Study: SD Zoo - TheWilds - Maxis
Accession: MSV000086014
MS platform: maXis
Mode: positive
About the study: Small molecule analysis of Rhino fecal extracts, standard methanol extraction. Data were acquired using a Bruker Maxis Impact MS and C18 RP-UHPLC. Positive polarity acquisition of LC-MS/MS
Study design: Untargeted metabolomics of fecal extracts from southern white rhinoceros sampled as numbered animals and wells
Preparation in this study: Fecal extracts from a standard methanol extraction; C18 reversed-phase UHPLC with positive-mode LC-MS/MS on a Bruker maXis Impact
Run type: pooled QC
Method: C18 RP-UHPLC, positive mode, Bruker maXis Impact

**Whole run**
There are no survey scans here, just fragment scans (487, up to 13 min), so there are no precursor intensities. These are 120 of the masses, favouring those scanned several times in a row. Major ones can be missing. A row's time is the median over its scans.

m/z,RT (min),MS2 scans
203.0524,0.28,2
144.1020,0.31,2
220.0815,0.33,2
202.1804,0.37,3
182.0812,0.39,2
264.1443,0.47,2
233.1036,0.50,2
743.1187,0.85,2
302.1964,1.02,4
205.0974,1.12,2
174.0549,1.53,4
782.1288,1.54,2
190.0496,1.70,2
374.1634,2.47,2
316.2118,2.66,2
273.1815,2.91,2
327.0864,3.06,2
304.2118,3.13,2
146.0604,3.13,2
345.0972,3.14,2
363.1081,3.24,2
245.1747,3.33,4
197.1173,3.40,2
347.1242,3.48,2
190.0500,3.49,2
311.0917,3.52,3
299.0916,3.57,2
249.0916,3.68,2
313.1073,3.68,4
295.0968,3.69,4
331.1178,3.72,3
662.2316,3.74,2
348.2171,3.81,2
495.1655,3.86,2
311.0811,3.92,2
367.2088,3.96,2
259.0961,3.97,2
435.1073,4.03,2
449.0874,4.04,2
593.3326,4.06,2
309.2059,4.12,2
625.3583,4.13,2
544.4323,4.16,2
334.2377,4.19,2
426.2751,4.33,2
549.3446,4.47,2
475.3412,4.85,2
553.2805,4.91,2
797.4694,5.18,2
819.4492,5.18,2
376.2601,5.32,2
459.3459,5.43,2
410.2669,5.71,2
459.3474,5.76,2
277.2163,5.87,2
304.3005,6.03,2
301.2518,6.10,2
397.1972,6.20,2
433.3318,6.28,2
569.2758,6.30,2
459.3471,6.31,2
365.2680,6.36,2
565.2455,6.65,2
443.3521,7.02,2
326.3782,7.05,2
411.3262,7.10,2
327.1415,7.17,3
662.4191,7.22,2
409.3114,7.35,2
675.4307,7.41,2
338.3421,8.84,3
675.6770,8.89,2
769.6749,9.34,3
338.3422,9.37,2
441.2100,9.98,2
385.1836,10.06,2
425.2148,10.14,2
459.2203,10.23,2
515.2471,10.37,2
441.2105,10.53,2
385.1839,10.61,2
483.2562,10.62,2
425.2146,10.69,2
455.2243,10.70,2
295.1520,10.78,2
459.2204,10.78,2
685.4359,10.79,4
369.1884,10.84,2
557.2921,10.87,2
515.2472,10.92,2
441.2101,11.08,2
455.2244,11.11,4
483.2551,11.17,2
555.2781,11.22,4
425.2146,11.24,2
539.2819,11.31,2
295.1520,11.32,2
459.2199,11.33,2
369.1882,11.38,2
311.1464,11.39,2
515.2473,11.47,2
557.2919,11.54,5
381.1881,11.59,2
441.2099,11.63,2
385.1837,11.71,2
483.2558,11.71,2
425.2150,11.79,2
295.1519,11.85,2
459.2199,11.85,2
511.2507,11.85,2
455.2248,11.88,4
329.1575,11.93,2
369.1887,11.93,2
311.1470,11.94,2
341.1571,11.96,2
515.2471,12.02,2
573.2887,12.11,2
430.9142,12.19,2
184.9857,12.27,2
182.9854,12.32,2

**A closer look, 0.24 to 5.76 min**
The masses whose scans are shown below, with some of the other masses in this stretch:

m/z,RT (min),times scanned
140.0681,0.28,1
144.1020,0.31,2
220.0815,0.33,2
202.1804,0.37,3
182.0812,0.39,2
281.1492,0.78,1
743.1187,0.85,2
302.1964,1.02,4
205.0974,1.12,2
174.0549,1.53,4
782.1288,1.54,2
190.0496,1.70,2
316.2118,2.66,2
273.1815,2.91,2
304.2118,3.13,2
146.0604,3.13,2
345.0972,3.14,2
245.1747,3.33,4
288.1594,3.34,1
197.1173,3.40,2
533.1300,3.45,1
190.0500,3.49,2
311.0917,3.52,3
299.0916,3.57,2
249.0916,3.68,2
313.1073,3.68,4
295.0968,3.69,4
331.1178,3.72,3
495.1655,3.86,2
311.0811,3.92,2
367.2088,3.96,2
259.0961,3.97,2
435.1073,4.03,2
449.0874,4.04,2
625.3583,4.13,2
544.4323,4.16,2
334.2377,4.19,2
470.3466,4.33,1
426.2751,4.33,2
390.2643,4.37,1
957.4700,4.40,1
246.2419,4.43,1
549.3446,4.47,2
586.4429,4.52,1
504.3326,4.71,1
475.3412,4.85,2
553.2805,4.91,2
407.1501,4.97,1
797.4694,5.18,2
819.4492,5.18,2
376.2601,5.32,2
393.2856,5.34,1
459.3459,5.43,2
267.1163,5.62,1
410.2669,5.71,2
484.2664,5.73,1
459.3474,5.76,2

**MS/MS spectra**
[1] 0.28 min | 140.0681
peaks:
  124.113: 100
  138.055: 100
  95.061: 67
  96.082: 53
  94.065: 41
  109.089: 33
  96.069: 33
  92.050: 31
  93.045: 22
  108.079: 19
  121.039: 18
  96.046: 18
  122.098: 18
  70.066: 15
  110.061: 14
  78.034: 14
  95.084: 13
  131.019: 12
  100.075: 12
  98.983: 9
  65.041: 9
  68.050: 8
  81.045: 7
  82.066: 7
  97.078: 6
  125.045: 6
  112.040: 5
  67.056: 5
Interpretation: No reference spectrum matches. No formula scored well. Low-mass fragments fit 95.061 C5H7N2+, 93.045 C5H5N2+, 81.045 C4H5N2+.

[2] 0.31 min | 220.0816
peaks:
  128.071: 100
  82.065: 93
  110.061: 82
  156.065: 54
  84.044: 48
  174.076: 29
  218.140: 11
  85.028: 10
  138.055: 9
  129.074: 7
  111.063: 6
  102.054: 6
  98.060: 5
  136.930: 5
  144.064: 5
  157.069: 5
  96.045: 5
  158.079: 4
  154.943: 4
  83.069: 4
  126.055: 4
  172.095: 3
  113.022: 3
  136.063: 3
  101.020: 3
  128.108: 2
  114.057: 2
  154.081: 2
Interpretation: Tentatively 2-(1-carboxyethylamino)pentanedioic acid, CC(NC(CCC(=O)O)C(=O)O)C(=O)O (C8H13NO6, [M+H]+). (p = 0.56). Likely class: Carboxylic acids and derivatives.
Assigned peaks: m/z 82.065 C5H8N+ | m/z 84.044 C4H6NO+ | m/z 85.028 C4H5O2+ | m/z 96.045 C5H6NO+ | m/z 98.060 C5H8NO+ | m/z 110.061 C6H8NO+ | m/z 128.071 C6H10NO2+ (loss of C2H4O4) | m/z 138.055 C7H8NO2+ | m/z 156.065 C7H10NO3+ (loss of CH2O2 + H2O) | m/z 174.076 C7H12NO4+ (loss of CH2O2)
Ranked candidates for C8H13NO6 [M+H]+: 2-(1-carboxyethylamino)pentanedioic acid, CC(NC(CCC(=O)O)C(=O)O)C(=O)O: 56% | not listed: 44%

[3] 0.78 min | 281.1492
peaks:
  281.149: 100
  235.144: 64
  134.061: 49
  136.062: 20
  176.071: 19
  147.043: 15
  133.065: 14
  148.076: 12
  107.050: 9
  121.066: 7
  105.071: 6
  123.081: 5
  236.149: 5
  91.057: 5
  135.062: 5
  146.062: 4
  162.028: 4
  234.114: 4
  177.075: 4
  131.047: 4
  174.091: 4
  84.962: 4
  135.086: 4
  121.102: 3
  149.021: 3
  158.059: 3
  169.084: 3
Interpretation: Best ion formula, uncertain: C14H21N2O4+. (p = 0.90). Likely class: Carboxylic acids and derivatives.
Assigned peaks: m/z 105.071 C8H9+ | m/z 107.050 C7H7O+ | m/z 121.066 C8H9O+ | m/z 121.102 C9H13+ | m/z 123.081 C8H11O+ | m/z 133.065 C9H9O+ | m/z 134.061 C8H8NO+ | m/z 147.043 C9H7O2+ | m/z 148.076 C9H10NO+ | m/z 174.091 C11H12NO+ | m/z 176.071 C10H10NO2+ | m/z 234.114 C13H16NO3+ (loss of CH5NO) | m/z 235.144 C13H19N2O2+ (loss of CH2O2) | m/z 281.149 C14H21N2O4+ (precursor)
Ranked candidates for C14H20N2O4 [M+H]+: CCC(C)C(N=Cc1c(CO)cnc(C)c1O)C(=O)O: 17% | Val-Tyr, CC(C)C(N)C(=O)NC(Cc1ccc(O)cc1)C(=O)O: 3% | not listed: 80%

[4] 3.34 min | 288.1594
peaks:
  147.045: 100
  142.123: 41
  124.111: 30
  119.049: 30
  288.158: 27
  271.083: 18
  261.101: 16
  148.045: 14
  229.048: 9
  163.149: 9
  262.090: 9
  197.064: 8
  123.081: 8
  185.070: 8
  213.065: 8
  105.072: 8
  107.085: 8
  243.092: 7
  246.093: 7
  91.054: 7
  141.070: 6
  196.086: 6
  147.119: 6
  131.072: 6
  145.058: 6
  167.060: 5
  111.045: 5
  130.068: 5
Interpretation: C17H22NO3+; most likely C17H21NO3 as [M+H]+. No structure assigned. (p = 0.80).
Assigned peaks: m/z 91.054 C7H7+ | m/z 107.085 C8H11+ | m/z 111.045 C6H7O2+ | m/z 119.049 C8H7O+ | m/z 123.081 C8H11O+ | m/z 141.070 C11H9+ | m/z 142.123 C8H16NO+ | m/z 147.045 C9H7O2+ | m/z 288.158 C17H22NO3+ (precursor)
Ranked candidates for C17H21NO3 [M+H]+: Thesinine, O=C(C=Cc1ccc(O)cc1)OCC1CCN2CCCC12: 21% | not listed: 79%

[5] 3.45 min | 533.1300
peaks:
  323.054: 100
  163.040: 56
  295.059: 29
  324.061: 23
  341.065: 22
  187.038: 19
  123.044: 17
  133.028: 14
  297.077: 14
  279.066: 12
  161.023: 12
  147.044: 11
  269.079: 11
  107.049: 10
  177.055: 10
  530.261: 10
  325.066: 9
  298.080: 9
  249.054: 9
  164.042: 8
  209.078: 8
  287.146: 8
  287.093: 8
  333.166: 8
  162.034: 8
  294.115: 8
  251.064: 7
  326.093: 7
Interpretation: C25H25O13+; most likely C25H24O13 as [M+H]+. No structure assigned.

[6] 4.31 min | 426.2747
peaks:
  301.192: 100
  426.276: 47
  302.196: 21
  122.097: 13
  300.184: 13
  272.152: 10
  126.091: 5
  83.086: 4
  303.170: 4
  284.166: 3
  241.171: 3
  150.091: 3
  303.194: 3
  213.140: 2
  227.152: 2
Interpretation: Best ion formula, uncertain: C25H36N3O3+. (p = 0.69).
Assigned peaks: m/z 122.097 C8H12N+ | m/z 126.091 C7H12NO+ | m/z 300.184 C18H24N2O2+• | m/z 301.192 C18H25N2O2+ | m/z 426.276 C25H36N3O3+ (precursor)

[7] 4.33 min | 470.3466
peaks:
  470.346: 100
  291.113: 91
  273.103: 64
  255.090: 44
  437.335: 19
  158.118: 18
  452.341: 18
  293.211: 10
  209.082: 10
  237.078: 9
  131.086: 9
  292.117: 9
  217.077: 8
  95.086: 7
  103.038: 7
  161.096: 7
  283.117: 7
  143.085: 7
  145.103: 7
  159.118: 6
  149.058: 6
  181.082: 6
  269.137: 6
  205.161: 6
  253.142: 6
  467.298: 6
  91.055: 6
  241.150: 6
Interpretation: Best ion formula, uncertain: C26H48NO6+. A better scan would help confirm this.

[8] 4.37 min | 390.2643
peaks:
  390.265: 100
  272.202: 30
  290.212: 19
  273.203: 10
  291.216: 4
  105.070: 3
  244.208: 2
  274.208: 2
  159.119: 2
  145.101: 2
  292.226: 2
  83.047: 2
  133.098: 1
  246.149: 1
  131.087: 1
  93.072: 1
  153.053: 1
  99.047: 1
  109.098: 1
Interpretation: Best ion formula, uncertain: C23H36NO4+. A better scan would help confirm this. (p = 0.82).
Assigned peaks: m/z 105.070 C8H9+ | m/z 145.101 C11H13+ | m/z 246.149 C15H20NO2+ | m/z 272.202 C18H26NO+ | m/z 290.212 C18H28NO2+ | m/z 390.265 C23H36NO4+ (precursor)

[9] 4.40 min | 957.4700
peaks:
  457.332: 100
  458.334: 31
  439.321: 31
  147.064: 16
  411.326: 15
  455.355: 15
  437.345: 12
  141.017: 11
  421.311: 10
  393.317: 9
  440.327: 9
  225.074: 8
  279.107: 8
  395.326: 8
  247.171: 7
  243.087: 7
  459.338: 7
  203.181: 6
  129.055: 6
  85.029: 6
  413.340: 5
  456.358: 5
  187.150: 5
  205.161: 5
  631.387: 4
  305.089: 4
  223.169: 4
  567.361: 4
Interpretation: [M+H]+ of C47H72O20; a weak lead is CC1OC(OC2C(OC(=O)C34CCC(C)(C)CC3C3=CCC5C6(C)CC(O)C(OC7OC(C(=O)O)C(O)C(O)C7O)C(C)(C(=O)O)C6CCC5(C)C3(C)CC4)OCC(O)C2O)C(O)C(O)C1O or something close to it. (p = 0.52). Likely class: Prenol lipids.
Assigned peaks: m/z 85.029 C4H5O2+ | m/z 129.055 C6H9O3+ | m/z 147.064 C6H11O4+ | m/z 203.181 C15H23+ | m/z 243.087 C11H15O6+ | m/z 411.326 C28H43O2+ | m/z 421.311 C29H41O2+ | m/z 439.321 C29H43O3+ | m/z 457.332 C29H45O4+
Ranked candidates for C47H72O20 [M+H]+: CC1OC(OC2C(OC(=O)C34CCC(C)(C)CC3C3=CCC5C6(C)CC(O)C(OC7OC(C(=O)O)C(O)C(O)C7O)C(C)(C(=O)O)C6CCC5(C)C3(C)CC4)OCC(O)C2O)C(O)C(O)C1O: 41% | Celosin H, CC1(C)CCC2(C(=O)OC3OC(CO)C(O)C(O)C3O)CCC3(C)C(=CCC4C5(C)CC(O)C(OC6OC(C(=O)O)C(O)C(OC7OCC(O)C(O)C7O)C6O)C(C)(C=O)C5CCC43C)C2C1: 3% | CC1OC(OC(=O)C23CCC(C)(C)CC2C2=CCC4C5(C)CC(O)C(OC6OC(C(=O)O)C(O)C(O)C6O)C(C)(C(=O)O)C5CCC4(C)C2(C)CC3)C(OC2OCC(O)C(O)C2O)C(O)C1O (in silico): 3% | not listed: 53%

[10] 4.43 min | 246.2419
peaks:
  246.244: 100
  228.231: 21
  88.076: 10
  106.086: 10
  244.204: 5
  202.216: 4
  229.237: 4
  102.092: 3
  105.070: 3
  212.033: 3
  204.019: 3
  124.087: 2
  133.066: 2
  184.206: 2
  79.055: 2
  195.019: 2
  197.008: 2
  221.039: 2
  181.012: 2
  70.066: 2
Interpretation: The ion is C14H32NO2+. A better scan would help confirm this.

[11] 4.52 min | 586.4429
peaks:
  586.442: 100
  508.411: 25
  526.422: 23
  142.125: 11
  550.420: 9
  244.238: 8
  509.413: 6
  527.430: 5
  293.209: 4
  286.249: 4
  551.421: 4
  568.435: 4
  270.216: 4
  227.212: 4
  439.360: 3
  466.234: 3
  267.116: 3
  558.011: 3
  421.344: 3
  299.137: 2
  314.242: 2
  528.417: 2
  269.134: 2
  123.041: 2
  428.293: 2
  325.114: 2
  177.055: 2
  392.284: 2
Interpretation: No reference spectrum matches. No formula scored well. Precursor loses C2H4O2 to 526.422.

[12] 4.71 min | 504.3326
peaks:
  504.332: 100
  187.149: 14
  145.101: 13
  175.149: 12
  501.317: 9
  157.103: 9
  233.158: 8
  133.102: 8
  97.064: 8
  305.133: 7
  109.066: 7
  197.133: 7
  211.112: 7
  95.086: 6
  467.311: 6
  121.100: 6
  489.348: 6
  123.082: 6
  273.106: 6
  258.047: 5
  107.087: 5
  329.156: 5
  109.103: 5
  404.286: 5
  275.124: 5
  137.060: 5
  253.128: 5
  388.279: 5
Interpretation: Best ion formula, uncertain: C29H46NO6+.

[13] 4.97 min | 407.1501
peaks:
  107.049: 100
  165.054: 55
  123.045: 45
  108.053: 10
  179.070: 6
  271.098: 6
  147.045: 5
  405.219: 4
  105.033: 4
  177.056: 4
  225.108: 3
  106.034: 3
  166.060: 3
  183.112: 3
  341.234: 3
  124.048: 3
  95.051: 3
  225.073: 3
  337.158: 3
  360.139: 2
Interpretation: C24H23O6+; most likely C24H22O6 as [M+H]+. No structure assigned. (p = 0.77).
Assigned peaks: m/z 105.033 C7H5O+ | m/z 107.049 C7H7O+ | m/z 147.045 C9H7O2+ | m/z 165.054 C9H9O3+ | m/z 179.070 C10H11O3+

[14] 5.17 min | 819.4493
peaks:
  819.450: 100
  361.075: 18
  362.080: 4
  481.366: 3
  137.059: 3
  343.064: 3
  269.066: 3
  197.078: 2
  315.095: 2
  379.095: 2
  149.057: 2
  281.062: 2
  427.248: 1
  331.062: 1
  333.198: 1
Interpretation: Best ion formula, uncertain: C42H68NaO14+. (p = 0.79).
Assigned peaks: m/z 137.059 C8H9O2+ | m/z 149.057 C7H10NaO2+ | m/z 197.078 C8H14NaO4+ | m/z 269.066 C12H13O7+ | m/z 343.064 C12H16NaO10+ | m/z 361.075 C12H18NaO11+ | m/z 427.248 C26H35O5+ | m/z 481.366 C30H50NaO3+ | m/z 819.450 C42H68NaO14+ (precursor)
Ranked candidates for C42H68O14 [M+Na]+: Soyasaponin III, CC1(C)CC(O)C2(C)CCC3(C)C(=CCC4C5(C)CCC(OC6OC(C(=O)O)C(O)C(O)C6OC6OC(CO)C(O)C(O)C6O)C(C)(CO)C5CCC43C)C2C1: 30% | CC1(C)CCC2(CO)C(O)CC3(C)C(=CCC4C5(C)CCC(OC6OC(C(=O)O)C(O)C(OC7OC(CO)C(O)C(O)C7O)C6O)C(C)(C)C5CCC43C)C2C1: 5% | not listed: 65%

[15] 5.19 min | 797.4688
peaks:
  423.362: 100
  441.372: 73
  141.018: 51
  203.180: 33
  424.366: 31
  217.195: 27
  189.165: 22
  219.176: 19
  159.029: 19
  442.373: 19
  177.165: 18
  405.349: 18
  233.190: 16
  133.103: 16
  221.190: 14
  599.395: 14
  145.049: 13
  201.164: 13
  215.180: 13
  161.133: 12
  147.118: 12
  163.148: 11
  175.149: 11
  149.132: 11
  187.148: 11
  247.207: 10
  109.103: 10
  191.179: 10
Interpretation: [M+H]+ of C42H68O14; a weak lead is Soyasaponin III, CC1(C)CC(O)C2(C)CCC3(C)C(=CCC4C5(C)CCC(OC6OC(C(=O)O)C(O)C(O)C6OC6OC(CO)C(O)C(O)C6O)C(C)(CO)C5CCC43C)C2C1 or something close to it. (p = 0.68). Likely class: Prenol lipids.
Assigned peaks: m/z 141.018 C6H5O4+ | m/z 147.118 C11H15+ | m/z 159.029 C6H7O5+ | m/z 161.133 C12H17+ | m/z 163.148 C12H19+ | m/z 175.149 C13H19+ | m/z 187.148 C14H19+ | m/z 189.165 C14H21+ | m/z 201.164 C15H21+ | m/z 203.180 C15H23+ | m/z 215.180 C16H23+ | m/z 217.195 C16H25+ | m/z 221.190 C15H25O+ | m/z 233.190 C16H25O+ | m/z 423.362 C30H47O+ | m/z 599.395 C36H55O7+

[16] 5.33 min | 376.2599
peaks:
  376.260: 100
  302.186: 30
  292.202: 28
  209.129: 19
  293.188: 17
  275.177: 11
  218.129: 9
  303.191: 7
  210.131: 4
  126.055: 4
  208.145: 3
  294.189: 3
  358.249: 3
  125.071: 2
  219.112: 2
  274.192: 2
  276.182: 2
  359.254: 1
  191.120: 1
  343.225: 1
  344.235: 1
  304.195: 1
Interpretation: [M+H]+ of C21H33N3O3, probably CC(C)(C)C(=O)Nc1cc(NC(=O)C(C)(C)C)cc(NC(=O)C(C)(C)C)c1. (p = 0.71). Likely class: Benzene and substituted derivatives.
Assigned peaks: m/z 125.071 C6H9N2O+ | m/z 126.055 C6H8NO2+ | m/z 208.145 C11H18N3O+ | m/z 209.129 C11H17N2O2+ | m/z 218.129 C12H16N3O+ | m/z 274.192 C16H24N3O+ | m/z 275.177 C16H23N2O2+ | m/z 292.202 C16H26N3O2+ (loss of C5H8O) | m/z 302.186 C17H24N3O2+ (loss of C4H10O) | m/z 358.249 C21H32N3O2+ (loss of H2O) | m/z 376.260 C21H34N3O3+ (precursor)
Ranked candidates for C21H33N3O3 [M+H]+: CC(C)(C)C(=O)Nc1cc(NC(=O)C(C)(C)C)cc(NC(=O)C(C)(C)C)c1: 71% | not listed: 29%

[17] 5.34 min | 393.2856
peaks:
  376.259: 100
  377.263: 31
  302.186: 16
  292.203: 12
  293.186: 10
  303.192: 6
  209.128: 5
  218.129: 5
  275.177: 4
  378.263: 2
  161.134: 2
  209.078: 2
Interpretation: Appears at about the same time as scan 16, and the two masses fit one molecule, C21H33N3O3, as [M+H]+ there and [M+NH4]+ here. Tentatively CC(C)(C)C(=O)Nc1cc(NC(=O)C(C)(C)C)cc(NC(=O)C(C)(C)C)c1 (C21H33N3O3, [M+NH4]+). (p = 0.67). Likely class: Benzene and substituted derivatives.
Assigned peaks: m/z 209.128 C11H17N2O2+ | m/z 218.129 C12H16N3O+ | m/z 292.203 C16H26N3O2+ | m/z 293.186 C16H25N2O3+ | m/z 376.259 C21H34N3O3+ (loss of NH3)
Ranked candidates for C21H33N3O3 [M+NH4]+: CC(C)(C)C(=O)Nc1cc(NC(=O)C(C)(C)C)cc(NC(=O)C(C)(C)C)c1: 67% | N-[3,5-bis(2-methylbutanoylamino)phenyl]-2-methylbutanamide, CCC(C)C(=O)Nc1cc(NC(=O)C(C)CC)cc(NC(=O)C(C)CC)c1: 5% | not listed: 28%

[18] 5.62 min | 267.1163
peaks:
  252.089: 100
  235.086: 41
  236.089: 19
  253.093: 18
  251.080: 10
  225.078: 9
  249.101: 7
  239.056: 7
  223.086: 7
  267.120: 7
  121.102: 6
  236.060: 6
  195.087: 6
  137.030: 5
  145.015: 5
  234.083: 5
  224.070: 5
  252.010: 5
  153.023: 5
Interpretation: Reads as metal adduct ion. (p = 0.80)

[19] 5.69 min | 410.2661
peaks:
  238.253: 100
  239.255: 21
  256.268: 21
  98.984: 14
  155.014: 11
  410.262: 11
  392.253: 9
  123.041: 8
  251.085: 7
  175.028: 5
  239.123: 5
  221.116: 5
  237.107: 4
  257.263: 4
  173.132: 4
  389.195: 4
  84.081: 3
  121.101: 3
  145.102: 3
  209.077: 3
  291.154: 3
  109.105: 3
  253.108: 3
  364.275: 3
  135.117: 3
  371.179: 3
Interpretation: C19H41NO6P+; most likely C19H40NO6P as [M+H]+. No structure assigned. A better scan would help confirm this. (p = 0.72).
Assigned peaks: m/z 98.984 H4O4P+ | m/z 238.253 C16H32N+ | m/z 410.262 C19H41NO6P+ (precursor)

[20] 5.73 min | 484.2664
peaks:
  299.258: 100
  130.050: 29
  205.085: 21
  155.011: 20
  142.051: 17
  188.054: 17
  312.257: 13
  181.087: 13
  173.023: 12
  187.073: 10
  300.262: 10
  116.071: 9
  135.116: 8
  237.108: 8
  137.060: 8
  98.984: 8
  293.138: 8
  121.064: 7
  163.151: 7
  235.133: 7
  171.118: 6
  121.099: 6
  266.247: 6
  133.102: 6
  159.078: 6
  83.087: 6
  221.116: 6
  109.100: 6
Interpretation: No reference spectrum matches. No formula scored well. Low-mass fragments fit 171.118 C13H15+, 137.060 C8H9O2+, 130.050 C5H8NO3+, 116.071 C5H10NO2+.

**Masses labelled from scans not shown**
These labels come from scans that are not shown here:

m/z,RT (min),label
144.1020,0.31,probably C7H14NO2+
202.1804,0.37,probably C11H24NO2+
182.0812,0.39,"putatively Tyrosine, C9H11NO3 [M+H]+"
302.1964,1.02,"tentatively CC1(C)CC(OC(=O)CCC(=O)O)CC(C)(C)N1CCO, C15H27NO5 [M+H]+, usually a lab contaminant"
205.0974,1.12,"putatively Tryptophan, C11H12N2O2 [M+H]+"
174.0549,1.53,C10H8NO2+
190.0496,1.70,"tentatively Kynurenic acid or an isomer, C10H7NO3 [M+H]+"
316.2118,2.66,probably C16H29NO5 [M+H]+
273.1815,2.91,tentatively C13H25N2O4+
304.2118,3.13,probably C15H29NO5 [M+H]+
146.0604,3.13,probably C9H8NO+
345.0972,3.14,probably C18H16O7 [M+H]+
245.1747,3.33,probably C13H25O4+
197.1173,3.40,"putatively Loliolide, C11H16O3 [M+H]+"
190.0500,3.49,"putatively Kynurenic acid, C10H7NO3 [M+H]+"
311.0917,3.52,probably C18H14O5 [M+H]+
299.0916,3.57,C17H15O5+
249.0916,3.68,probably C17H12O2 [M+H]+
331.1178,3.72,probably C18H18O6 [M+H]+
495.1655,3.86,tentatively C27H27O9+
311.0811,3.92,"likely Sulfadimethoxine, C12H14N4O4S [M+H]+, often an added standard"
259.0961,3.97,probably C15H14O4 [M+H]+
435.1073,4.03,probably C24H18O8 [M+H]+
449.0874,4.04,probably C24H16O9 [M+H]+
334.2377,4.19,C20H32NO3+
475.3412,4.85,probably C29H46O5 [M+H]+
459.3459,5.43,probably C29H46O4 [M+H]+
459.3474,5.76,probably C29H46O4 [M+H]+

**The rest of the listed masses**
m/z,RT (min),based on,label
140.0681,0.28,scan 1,not assigned
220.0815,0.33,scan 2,"tentatively 2-(1-carboxyethylamino)pentanedioic acid, C8H13NO6 [M+H]+"
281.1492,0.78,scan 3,tentatively C14H21N2O4+
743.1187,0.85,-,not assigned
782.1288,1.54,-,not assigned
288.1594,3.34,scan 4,probably C17H21NO3 [M+H]+
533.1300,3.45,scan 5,probably C25H24O13 [M+H]+
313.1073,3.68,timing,probably [M+H-H2O]+ of the molecule that gives 331.1178 (C18H18O6)
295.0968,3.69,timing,probably [M+H-2H2O]+ of the molecule that gives 331.1178 (C18H18O6)
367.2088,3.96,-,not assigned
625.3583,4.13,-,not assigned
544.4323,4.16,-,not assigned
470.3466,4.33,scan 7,tentatively C26H48NO6+
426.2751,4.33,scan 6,tentatively C25H36N3O3+
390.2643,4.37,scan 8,tentatively C23H36NO4+
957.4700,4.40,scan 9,"tentatively CC1OC(OC2C(OC(=O)C34CCC(C)(C)CC3C3=CCC5C6(C)CC(O)C(OC7OC(C(=O)O)C(O)C(O)C7O)C(C)(C(=O)O)C6CCC5(C)C3(C)CC4)OCC(O)C2O)C(O)C(O)C1O or an isomer, C47H72O20 [M+H]+"
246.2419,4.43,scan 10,probably C14H32NO2+
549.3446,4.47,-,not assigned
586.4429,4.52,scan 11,not assigned
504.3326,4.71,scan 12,tentatively C29H46NO6+
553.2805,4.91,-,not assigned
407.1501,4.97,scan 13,probably C24H22O6 [M+H]+
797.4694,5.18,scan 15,"tentatively Soyasaponin III or an isomer, C42H68O14 [M+H]+"
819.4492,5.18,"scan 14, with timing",probably [M+Na]+ of the molecule that gives 797.4694 (tentatively Soyasaponin III or an isomer)
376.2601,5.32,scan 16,"likely CC(C)(C)C(=O)Nc1cc(NC(=O)C(C)(C)C)cc(NC(=O)C(C)(C)C)c1, C21H33N3O3 [M+H]+, usually a lab contaminant"
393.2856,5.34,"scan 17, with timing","probably [M+NH4]+ of the molecule that gives 376.2601 (C21H33N3O3), usually a lab contaminant"
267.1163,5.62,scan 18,probably a metal adduct ion
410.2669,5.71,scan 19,probably C19H40NO6P [M+H]+
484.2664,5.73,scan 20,not assigned

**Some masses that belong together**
- At 3.72 min, 3 masses probably come from one molecule, C18H18O6: 331.1178 [M+H]+, 313.1073 [M+H-H2O]+ and 295.0968 [M+H-2H2O]+.
- At 5.18 min, 2 masses probably come from one molecule, tentatively Soyasaponin III or an isomer (C42H68O14): 797.4694 [M+H]+ and 819.4492 [M+Na]+.
- At 5.32 min, 2 masses probably come from one molecule, likely CC(C)(C)C(=O)Nc1cc(NC(=O)C(C)(C)C)cc(NC(=O)C(C)(C)C)c1 (C21H33N3O3), usually a lab contaminant: 376.2601 [M+H]+ and 393.2856 [M+NH4]+.